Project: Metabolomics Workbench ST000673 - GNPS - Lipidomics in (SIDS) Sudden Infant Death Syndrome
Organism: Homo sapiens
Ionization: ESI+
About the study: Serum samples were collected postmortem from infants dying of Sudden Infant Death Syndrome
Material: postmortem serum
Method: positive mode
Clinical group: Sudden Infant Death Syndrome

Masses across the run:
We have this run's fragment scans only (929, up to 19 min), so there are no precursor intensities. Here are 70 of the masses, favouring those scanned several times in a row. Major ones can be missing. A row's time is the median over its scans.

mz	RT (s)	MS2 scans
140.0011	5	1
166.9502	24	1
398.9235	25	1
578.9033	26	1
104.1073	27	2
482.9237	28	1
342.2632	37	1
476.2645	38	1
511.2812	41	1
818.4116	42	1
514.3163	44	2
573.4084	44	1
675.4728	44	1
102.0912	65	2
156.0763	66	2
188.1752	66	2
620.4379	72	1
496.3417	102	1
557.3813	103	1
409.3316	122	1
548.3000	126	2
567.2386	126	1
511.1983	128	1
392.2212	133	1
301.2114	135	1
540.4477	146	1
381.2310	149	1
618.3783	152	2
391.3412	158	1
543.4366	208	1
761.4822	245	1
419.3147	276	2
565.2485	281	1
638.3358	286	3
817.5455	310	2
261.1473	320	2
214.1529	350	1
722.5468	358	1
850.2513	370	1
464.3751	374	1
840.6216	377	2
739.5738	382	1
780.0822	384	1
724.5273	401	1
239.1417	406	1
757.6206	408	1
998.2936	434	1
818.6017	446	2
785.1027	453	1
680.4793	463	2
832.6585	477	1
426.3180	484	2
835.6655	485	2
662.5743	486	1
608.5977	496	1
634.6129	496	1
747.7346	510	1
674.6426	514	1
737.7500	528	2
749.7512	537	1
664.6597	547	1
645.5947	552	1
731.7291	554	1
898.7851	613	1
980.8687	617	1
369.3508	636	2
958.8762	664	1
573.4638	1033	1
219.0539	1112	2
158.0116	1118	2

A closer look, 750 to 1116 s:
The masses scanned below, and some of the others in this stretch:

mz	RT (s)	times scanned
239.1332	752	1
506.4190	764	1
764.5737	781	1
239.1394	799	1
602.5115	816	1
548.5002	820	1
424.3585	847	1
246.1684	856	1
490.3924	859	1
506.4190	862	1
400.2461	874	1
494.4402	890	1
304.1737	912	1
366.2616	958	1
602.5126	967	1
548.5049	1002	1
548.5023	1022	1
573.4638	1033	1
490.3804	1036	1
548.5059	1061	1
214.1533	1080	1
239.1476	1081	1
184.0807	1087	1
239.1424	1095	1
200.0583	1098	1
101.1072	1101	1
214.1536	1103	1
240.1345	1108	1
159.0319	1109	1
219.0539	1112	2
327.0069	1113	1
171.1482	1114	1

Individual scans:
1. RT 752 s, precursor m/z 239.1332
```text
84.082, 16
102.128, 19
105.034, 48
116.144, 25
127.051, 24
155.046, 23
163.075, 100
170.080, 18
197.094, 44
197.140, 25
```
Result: Unknown.

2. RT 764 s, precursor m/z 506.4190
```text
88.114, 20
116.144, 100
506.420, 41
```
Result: Ranked ion formulas (unconfirmed): C31H56NO4+, score 0.45. By mass alone: 116.144 C7H18N+.

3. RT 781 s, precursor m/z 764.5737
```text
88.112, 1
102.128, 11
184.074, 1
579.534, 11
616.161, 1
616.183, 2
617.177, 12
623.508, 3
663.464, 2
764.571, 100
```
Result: By mass alone: 102.128 C6H16N+, 88.112 C5H14N+.

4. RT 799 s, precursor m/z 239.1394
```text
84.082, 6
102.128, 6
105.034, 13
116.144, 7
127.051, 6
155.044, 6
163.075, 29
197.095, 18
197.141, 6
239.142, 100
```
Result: By mass alone: 102.128 C6H16N+, 84.082 C5H10N+. Often a marker: 84.082 (lysine or pipecolate immonium); isomers are possible.

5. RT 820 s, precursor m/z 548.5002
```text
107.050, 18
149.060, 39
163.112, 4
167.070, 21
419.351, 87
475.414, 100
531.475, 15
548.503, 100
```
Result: [M+NH4]+ of C35H62O3; a weak lead is Irganox 1076, CCCCCCCCCCCCCCCCCCOC(=O)CCc1cc(C(C)(C)C)c(O)c(C(C)(C)C)c1 or something close to it.
Fragment ions: 107.050 C7H7O+; 149.060 C9H9O2+; 163.112 C11H15O+; 167.070 C9H11O3+; 419.351 C27H47O3+; 475.414 C31H55O3+ loss of C4H11N; 531.475 C35H63O3+ loss of NH3; 548.503 C35H66NO3+ (precursor)

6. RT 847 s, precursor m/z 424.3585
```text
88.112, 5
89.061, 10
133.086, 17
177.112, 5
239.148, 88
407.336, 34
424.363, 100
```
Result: By mass alone: 89.061 C4H9O2+, 88.112 C5H14N+.

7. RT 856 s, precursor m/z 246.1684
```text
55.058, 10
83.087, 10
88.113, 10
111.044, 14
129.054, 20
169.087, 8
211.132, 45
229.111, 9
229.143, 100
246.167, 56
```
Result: Ranked ion formulas (unconfirmed): C12H24NO4+, score 0.71. Under C12H24NO4+: peaks explained: 229.143 C12H21O4+, 211.132 C12H19O3+, 169.087 C9H13O3+, 129.054 C6H9O3+, 111.044 C6H7O2+, 88.113 C5H14N+. Neutral losses: NH3 to 229.143, H2O + NH3 to 211.132.

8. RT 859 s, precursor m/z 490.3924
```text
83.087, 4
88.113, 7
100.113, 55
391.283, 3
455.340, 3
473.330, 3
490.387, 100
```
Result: C30H52NO4+; most likely C30H51NO4 as [M+H]+. No structure assigned.
Fragment ions: 83.087 C6H11+; 100.113 C6H14N+; 391.283 C24H39O4+ loss of C6H13N; 490.387 C30H52NO4+ (precursor)

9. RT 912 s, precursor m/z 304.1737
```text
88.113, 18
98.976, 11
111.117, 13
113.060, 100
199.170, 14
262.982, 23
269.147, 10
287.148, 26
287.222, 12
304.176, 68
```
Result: Ranked ion formulas (unconfirmed): C14H26NO6+, score 0.34. Neutral losses: NH3 to 287.148. By mass alone: 111.117 C8H15+, 88.113 C5H14N+.

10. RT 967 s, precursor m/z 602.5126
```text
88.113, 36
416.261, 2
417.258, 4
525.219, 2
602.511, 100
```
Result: Ranked ion formulas (unconfirmed): C38H68NO4+, score 0.33. By mass alone: 88.113 C5H14N+.

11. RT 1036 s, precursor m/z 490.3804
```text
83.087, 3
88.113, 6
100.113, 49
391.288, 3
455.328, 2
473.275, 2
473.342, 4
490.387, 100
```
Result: By mass alone: 100.113 C6H14N+, 88.113 C5H14N+, 83.087 C6H11+.

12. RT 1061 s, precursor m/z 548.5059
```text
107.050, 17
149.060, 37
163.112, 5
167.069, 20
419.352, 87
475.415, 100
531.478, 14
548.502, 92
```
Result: [M+NH4]+ of C35H62O3; a weak lead is Irganox 1076, CCCCCCCCCCCCCCCCCCOC(=O)CCc1cc(C(C)(C)C)c(O)c(C(C)(C)C)c1 or something close to it. Class: Fatty Acyls.
Fragment ions: 107.050 C7H7O+; 149.060 C9H9O2+; 163.112 C11H15O+; 167.069 C9H11O3+; 419.352 C27H47O3+; 475.415 C31H55O3+ loss of C4H11N; 531.478 C35H63O3+ loss of NH3; 548.502 C35H66NO3+ (precursor)

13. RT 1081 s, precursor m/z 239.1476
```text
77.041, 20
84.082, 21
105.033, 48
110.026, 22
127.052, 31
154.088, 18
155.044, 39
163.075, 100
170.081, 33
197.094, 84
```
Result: Unassigned.

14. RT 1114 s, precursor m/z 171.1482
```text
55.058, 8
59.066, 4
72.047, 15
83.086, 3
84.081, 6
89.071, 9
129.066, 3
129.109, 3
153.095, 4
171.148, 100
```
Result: C9H19N2O+; most likely C9H18N2O as [M+H]+. No structure assigned.

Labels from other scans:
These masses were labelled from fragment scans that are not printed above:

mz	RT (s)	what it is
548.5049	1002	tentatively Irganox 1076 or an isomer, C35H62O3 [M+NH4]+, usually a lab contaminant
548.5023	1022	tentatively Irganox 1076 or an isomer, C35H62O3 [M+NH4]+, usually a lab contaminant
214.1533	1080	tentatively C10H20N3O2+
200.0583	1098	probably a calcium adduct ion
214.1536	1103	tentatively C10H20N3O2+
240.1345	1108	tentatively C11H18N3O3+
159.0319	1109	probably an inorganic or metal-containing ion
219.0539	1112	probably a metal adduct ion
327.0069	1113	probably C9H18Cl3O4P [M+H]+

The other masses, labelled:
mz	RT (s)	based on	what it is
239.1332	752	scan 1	unassigned
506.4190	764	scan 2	unassigned
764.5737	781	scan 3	unassigned
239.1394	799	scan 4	unassigned
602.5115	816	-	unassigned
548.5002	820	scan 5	tentatively Irganox 1076 or an isomer, C35H62O3 [M+NH4]+, usually a lab contaminant
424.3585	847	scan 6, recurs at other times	unassigned (perhaps background, or a peak's tail)
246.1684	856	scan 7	unassigned
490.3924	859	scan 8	probably C30H51NO4 [M+H]+
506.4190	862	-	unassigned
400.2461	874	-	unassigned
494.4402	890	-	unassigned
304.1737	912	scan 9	unassigned
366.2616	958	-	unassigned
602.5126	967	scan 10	unassigned
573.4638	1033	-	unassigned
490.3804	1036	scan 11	unassigned
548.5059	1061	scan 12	tentatively Irganox 1076 or an isomer, C35H62O3 [M+NH4]+, usually a lab contaminant
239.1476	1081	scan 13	unassigned
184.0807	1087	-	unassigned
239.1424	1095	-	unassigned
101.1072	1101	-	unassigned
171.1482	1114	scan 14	probably C9H18N2O [M+H]+